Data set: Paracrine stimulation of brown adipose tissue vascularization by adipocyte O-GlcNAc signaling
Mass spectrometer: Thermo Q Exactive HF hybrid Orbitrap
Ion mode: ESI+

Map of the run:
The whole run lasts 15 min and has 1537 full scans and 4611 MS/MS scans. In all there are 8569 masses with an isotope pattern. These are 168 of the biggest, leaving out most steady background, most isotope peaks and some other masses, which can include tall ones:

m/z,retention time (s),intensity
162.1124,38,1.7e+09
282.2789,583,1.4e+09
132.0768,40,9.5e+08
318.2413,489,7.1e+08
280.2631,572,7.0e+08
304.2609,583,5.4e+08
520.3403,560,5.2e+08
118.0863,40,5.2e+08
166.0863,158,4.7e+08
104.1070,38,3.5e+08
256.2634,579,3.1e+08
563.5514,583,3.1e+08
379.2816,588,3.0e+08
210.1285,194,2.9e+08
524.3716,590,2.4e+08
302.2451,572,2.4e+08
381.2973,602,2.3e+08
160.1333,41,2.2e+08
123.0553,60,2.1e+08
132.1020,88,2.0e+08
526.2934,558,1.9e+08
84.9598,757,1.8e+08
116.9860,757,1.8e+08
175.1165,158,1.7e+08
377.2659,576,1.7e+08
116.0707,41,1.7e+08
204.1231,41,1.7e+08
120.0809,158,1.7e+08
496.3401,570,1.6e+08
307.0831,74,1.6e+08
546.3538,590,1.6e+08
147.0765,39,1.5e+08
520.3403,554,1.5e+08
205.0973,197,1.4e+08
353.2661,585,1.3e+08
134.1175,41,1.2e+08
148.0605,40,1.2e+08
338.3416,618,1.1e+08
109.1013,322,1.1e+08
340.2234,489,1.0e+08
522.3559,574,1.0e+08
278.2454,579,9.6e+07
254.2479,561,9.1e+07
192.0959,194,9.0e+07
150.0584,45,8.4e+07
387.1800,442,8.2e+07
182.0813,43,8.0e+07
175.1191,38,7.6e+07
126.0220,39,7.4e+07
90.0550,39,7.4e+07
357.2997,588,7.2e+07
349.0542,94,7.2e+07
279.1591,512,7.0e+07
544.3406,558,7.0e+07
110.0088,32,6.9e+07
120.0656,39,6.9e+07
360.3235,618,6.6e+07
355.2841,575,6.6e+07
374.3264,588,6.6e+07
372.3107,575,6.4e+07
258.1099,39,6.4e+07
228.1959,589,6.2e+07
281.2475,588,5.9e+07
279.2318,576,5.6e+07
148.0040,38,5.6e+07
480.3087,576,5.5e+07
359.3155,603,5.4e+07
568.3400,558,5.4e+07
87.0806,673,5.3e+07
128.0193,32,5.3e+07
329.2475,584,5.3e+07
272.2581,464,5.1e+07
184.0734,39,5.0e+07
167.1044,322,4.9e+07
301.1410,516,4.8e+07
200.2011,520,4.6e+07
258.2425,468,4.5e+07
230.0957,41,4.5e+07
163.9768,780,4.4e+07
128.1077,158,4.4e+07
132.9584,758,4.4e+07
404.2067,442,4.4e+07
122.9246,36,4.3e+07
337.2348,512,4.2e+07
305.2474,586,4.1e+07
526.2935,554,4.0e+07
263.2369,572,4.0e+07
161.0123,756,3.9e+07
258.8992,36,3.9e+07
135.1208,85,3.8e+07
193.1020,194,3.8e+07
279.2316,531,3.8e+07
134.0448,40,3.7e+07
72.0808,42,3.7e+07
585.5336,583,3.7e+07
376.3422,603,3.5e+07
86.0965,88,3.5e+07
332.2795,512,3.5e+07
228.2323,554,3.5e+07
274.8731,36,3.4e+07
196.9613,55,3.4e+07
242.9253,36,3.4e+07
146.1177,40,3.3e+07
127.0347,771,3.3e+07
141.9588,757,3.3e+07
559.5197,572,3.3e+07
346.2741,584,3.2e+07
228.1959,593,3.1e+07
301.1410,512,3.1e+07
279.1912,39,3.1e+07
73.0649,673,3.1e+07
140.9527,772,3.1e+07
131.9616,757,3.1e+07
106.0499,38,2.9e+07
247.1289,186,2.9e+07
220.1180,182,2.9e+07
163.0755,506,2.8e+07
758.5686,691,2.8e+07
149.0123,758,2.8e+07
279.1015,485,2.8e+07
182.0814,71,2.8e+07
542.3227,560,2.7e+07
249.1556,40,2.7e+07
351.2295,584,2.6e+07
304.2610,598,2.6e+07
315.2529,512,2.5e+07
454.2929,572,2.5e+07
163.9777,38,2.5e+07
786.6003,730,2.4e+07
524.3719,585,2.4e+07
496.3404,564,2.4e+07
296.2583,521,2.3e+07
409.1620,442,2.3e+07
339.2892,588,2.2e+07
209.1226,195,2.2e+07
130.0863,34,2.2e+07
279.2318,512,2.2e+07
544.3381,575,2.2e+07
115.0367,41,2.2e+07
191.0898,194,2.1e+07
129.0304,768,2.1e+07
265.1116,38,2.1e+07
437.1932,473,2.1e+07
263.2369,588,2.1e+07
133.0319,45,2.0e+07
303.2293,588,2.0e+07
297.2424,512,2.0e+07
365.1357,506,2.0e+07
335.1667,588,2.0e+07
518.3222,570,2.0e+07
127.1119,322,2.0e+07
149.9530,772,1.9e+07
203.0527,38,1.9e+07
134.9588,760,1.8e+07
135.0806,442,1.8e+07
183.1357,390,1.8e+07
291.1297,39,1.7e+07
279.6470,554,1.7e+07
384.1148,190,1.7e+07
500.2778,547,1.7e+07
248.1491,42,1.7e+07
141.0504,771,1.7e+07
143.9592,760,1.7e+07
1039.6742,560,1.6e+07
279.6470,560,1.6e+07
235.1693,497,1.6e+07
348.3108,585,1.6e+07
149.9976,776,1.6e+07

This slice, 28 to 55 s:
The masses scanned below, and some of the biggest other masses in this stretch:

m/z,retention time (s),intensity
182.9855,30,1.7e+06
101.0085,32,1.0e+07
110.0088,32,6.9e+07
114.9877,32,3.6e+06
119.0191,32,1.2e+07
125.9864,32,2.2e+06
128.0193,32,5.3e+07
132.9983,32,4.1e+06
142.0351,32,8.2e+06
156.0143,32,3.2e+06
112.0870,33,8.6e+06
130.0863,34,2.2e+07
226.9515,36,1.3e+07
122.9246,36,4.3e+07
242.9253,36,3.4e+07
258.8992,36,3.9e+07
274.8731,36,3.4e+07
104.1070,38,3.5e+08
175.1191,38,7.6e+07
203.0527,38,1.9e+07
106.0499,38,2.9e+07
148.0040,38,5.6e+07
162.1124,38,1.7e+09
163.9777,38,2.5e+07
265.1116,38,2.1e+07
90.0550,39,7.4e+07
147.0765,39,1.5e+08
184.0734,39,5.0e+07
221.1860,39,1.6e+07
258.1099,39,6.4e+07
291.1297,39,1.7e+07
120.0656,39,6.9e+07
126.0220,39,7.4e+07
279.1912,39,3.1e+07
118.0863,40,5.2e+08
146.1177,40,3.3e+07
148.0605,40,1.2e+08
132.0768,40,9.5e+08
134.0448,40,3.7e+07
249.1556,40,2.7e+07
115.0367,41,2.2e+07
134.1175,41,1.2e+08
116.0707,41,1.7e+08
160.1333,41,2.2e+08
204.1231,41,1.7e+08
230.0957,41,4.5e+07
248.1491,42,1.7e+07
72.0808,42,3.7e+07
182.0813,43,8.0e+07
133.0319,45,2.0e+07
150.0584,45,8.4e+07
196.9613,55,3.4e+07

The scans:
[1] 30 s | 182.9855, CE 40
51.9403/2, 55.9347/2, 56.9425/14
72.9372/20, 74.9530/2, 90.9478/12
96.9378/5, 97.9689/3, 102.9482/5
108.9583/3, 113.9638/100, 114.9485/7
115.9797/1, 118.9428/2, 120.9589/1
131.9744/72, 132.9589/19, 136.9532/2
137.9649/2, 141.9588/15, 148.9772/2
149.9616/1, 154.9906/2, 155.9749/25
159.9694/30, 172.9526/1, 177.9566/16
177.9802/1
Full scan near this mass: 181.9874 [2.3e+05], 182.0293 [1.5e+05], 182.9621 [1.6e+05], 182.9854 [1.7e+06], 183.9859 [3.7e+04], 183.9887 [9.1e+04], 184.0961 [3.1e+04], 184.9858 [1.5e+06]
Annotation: Reads as inorganic or metal-containing ion.

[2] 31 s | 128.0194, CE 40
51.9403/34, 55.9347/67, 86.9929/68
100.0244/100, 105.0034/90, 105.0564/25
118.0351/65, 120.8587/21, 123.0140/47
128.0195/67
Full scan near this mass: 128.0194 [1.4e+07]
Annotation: Likely magnesium adduct ion: MgC3H6NO3+.

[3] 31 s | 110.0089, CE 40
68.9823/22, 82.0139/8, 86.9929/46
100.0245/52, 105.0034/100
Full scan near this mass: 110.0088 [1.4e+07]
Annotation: Likely magnesium adduct ion: MgC3H4NO2+.

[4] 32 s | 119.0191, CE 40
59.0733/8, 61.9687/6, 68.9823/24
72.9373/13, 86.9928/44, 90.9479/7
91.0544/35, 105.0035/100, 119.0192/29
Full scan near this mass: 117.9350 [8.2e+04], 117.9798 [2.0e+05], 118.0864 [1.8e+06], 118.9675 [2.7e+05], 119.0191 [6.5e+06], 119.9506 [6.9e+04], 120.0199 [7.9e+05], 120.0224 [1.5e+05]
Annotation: Likely magnesium adduct ion: MgC2H7O4+.

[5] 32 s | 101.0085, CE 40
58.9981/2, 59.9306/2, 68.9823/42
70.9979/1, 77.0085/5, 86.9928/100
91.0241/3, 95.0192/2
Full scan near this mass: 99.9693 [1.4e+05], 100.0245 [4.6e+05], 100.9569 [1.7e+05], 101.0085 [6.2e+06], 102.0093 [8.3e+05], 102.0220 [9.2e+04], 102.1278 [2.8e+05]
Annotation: Likely magnesium adduct ion: MgC2H5O3+.

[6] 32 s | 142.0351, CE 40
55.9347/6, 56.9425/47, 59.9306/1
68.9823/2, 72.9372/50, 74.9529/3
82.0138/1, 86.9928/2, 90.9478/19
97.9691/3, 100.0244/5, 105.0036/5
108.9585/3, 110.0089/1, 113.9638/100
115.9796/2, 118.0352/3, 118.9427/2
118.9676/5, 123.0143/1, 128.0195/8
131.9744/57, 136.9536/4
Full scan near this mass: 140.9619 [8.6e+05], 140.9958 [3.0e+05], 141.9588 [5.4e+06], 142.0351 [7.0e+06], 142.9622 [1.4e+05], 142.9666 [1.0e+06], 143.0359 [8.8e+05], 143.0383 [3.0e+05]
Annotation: Reads as inorganic or metal-containing ion. A better scan would help confirm this.

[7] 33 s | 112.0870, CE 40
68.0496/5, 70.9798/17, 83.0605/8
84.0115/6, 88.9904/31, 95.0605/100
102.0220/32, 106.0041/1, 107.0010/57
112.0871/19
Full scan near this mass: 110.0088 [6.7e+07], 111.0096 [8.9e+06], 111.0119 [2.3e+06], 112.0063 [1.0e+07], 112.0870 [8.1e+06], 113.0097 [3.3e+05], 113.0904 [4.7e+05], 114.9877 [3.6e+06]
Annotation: [M+H]+ of C5H9N3; best candidate, uncertain: Histamine, NCCc1c[nH]cn1. Some main peaks are unassigned, so the spectrum may be mixed. The spectrum may be mixed.

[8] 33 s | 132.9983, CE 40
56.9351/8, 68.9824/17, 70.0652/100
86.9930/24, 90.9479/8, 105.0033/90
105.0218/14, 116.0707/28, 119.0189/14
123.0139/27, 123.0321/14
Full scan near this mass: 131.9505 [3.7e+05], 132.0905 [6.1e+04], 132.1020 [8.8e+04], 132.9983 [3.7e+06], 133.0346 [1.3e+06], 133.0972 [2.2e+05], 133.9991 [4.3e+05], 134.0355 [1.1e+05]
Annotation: Likely magnesium adduct ion: MgC2H5O5+.

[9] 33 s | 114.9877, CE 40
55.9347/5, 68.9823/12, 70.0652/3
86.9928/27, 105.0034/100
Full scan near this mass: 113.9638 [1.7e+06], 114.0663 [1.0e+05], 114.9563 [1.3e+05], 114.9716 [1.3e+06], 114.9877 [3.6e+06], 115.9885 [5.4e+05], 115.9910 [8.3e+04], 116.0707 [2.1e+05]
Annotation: Likely magnesium adduct ion: MgC2H3O4+.

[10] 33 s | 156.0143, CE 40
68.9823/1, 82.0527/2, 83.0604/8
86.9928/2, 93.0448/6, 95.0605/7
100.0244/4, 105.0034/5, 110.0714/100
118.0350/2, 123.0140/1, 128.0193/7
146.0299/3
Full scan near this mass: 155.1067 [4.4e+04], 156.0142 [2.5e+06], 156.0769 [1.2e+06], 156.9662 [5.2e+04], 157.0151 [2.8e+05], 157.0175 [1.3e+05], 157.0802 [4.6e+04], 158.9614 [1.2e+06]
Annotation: Likely magnesium adduct ion: MgC4H6NO4+.

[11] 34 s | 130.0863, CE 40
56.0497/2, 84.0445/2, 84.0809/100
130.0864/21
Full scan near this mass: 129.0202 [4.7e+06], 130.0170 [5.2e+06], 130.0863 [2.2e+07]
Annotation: [M+H]+ of C6H11NO2; best candidate, uncertain: Pipecolic acid, O=C(O)C1CCCCN1. Likely class: Carboxylic acids and derivatives.
Structure candidates for C6H11NO2 [M+H]+, most likely first:
- Pipecolic acid, O=C(O)C1CCCCN1 0.52
- not listed 0.48
Peaks:
- 130.0864 = precursor
- 84.0809 = C5H10N+ (CH2O2 lost)

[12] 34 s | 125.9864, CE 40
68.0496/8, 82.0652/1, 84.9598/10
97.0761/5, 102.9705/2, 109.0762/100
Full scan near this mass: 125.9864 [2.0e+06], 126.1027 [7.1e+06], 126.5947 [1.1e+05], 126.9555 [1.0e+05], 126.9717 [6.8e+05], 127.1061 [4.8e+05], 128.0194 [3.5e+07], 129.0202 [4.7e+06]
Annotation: Reads as inorganic or metal-containing ion. A better scan would help confirm this. The spectrum may be mixed.

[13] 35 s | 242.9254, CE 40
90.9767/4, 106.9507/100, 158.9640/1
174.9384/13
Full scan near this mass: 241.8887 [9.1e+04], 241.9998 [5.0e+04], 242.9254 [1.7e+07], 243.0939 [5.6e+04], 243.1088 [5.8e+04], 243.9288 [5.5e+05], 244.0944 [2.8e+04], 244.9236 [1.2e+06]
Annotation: Reads as inorganic or metal-containing ion.

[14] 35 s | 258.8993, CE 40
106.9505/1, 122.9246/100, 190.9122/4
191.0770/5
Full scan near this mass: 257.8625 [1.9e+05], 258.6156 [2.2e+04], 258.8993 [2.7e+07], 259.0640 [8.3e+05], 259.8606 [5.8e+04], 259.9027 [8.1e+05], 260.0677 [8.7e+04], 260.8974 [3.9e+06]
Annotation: Reads as inorganic or metal-containing ion.

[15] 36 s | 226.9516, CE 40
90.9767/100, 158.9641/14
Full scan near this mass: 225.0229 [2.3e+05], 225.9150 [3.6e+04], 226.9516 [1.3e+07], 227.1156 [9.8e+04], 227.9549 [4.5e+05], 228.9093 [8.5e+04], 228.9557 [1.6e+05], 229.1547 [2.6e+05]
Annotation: Reads as salt cluster ion.

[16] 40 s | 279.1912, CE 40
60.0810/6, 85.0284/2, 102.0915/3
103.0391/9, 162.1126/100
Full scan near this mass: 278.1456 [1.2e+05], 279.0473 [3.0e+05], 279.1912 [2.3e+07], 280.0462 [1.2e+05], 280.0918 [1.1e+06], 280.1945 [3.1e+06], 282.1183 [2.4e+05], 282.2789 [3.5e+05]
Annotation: Ion formula probably C12H27N2O5+. Another ion of the same compound would help confirm this.
Peaks:
- 162.1126 = C7H16NO3+
- 103.0391 = C4H7O3+
- 60.0810 = C3H10N+

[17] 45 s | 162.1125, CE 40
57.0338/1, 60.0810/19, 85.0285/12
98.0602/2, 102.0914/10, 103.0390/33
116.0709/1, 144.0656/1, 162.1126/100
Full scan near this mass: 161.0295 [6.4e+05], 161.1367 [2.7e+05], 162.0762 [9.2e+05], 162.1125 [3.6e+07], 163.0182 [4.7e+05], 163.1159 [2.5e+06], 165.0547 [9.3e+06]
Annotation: Ion formula C7H16NO3+; adduct and structure open.
Peaks:
- 162.1126 = precursor
- 103.0390 = C4H7O3+ (C3H9N lost)
- 102.0914 = C5H12NO+ (C2H4O2 lost)
- 98.0602 = C5H8NO+
- 85.0285 = C4H5O2+
- 60.0810 = C3H10N+
- 57.0338 = C3H5O+

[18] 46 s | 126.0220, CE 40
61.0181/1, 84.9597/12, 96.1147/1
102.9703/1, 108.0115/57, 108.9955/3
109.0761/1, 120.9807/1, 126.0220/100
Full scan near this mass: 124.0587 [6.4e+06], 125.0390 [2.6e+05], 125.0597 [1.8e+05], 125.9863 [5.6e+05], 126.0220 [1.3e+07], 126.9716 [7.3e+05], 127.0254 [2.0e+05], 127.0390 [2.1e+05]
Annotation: [M+H]+ of C2H7NO3S: Taurine, NCCS(=O)(=O)O. Likely class: Organic sulfonic acids and derivatives.
Structure candidates for C2H7NO3S [M+H]+, most likely first:
- Taurine, NCCS(=O)(=O)O 0.93
- not listed 0.07
Peaks:
- 126.0220 = precursor
- 108.9955 = C2H5O3S+ (NH3 lost)
- 108.0115 = C2H6NO2S+ (H2O lost)

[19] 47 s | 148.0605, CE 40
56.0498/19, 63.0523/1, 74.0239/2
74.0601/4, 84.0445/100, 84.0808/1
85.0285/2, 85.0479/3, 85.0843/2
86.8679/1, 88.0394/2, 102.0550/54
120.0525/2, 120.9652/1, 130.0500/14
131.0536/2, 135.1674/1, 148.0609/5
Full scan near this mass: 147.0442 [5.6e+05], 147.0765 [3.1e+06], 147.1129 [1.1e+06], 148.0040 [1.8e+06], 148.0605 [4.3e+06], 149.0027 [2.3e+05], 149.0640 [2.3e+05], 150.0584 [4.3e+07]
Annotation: C5H9NO4, seen as [M+H]+. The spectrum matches glutamic acid, NC(CCC(=O)O)C(=O)O (MSI level 2). Stereochemistry is not determined.
Peaks:
- 148.0609 = precursor
- 130.0500 = C5H8NO3+ (H2O lost)
- 102.0550 = C4H8NO2+ (CH2O2 lost)
- 85.0285 = C4H5O2+ (CH5NO2 lost)
- 84.0445 = C4H6NO+ (CH2O2 + H2O lost)
- 56.0498 = C3H6N+ (C2H4O4 lost)

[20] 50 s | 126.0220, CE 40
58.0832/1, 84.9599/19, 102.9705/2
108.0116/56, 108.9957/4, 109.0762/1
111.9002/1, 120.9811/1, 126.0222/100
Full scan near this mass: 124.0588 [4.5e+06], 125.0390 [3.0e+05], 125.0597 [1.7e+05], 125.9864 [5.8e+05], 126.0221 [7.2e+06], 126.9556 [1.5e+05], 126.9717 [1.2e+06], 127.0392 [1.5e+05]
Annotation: [M+H]+ of C2H7NO3S: Taurine, NCCS(=O)(=O)O.
Structure candidates for C2H7NO3S [M+H]+, most likely first:
- Taurine, NCCS(=O)(=O)O 0.95
- not listed 0.05
Peaks:
- 126.0222 = precursor
- 108.9957 = C2H5O3S+ (NH3 lost)
- 108.0116 = C2H6NO2S+ (H2O lost)

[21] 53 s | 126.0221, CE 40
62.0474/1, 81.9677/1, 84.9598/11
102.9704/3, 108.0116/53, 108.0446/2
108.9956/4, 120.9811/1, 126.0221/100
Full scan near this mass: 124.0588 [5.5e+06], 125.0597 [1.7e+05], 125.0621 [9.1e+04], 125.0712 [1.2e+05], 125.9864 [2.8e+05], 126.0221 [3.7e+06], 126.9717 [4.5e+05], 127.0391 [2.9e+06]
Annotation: [M+H]+ of C2H7NO3S: Taurine, NCCS(=O)(=O)O.
Structure candidates for C2H7NO3S [M+H]+, most likely first:
- Taurine, NCCS(=O)(=O)O 0.94
- not listed 0.06
Peaks:
- 126.0221 = precursor
- 108.9956 = C2H5O3S+ (NH3 lost)
- 108.0116 = C2H6NO2S+ (H2O lost)

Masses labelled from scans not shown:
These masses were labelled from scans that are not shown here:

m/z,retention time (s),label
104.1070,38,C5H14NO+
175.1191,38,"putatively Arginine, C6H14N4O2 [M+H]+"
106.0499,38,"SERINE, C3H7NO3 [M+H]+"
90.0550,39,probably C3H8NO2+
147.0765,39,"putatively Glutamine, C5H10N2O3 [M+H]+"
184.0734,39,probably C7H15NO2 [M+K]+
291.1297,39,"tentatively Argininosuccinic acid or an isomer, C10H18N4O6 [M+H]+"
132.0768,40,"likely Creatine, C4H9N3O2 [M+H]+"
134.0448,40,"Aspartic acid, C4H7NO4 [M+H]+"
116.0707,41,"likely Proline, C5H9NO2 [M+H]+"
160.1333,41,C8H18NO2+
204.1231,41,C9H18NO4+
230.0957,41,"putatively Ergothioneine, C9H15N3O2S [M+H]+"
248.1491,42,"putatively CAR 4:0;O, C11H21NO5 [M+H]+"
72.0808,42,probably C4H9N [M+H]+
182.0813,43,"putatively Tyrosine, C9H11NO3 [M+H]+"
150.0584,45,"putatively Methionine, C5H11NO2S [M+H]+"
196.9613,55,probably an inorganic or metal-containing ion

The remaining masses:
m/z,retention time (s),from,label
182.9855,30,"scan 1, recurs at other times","probably an inorganic or metal-containing ion (perhaps background, or a peak's tail)"
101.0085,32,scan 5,probably a magnesium adduct ion
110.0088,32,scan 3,probably a magnesium adduct ion
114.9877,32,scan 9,probably a magnesium adduct ion
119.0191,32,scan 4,probably a magnesium adduct ion
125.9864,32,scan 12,probably an inorganic or metal-containing ion
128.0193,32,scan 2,probably a magnesium adduct ion
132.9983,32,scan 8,probably a magnesium adduct ion
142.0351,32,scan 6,probably an inorganic or metal-containing ion
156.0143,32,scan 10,probably a magnesium adduct ion
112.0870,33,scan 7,"tentatively Histamine, C5H9N3 [M+H]+ (the spectrum may be mixed)"
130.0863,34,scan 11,"tentatively Pipecolic acid, C6H11NO2 [M+H]+"
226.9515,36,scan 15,probably a salt cluster ion
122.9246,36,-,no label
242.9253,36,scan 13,probably an inorganic or metal-containing ion
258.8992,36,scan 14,probably an inorganic or metal-containing ion
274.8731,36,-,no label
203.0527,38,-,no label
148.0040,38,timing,probably [M+Na]+ of the molecule that gives 126.0220 (Taurine)
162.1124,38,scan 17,C7H16NO3+
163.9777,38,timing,probably [M+K]+ of the molecule that gives 126.0220 (Taurine)
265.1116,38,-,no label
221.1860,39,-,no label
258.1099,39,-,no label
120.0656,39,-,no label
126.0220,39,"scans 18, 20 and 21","Taurine, C2H7NO3S [M+H]+"
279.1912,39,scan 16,tentatively C12H27N2O5+
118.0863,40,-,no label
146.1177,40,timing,probably [M+H]+ of the molecule that gives 184.0734 (C7H15NO2)
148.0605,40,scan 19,"putatively glutamic acid, C5H9NO4 [M+H]+"
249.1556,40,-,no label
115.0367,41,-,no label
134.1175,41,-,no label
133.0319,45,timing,probably [M+H-NH3]+ of the molecule that gives 150.0584 (putatively Methionine)

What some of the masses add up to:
- At 39 s, 2 masses probably come from one molecule, C7H15NO2: 184.0734 [M+K]+ and 146.1177 [M+H]+.
- At 39 s, 3 masses probably come from one molecule, Taurine (C2H7NO3S): 126.0220 [M+H]+, 148.0040 [M+Na]+ and 163.9777 [M+K]+.
- At 45 s, 2 masses probably come from one molecule, putatively Methionine (C5H11NO2S): 150.0584 [M+H]+ and 133.0319 [M+H-NH3]+.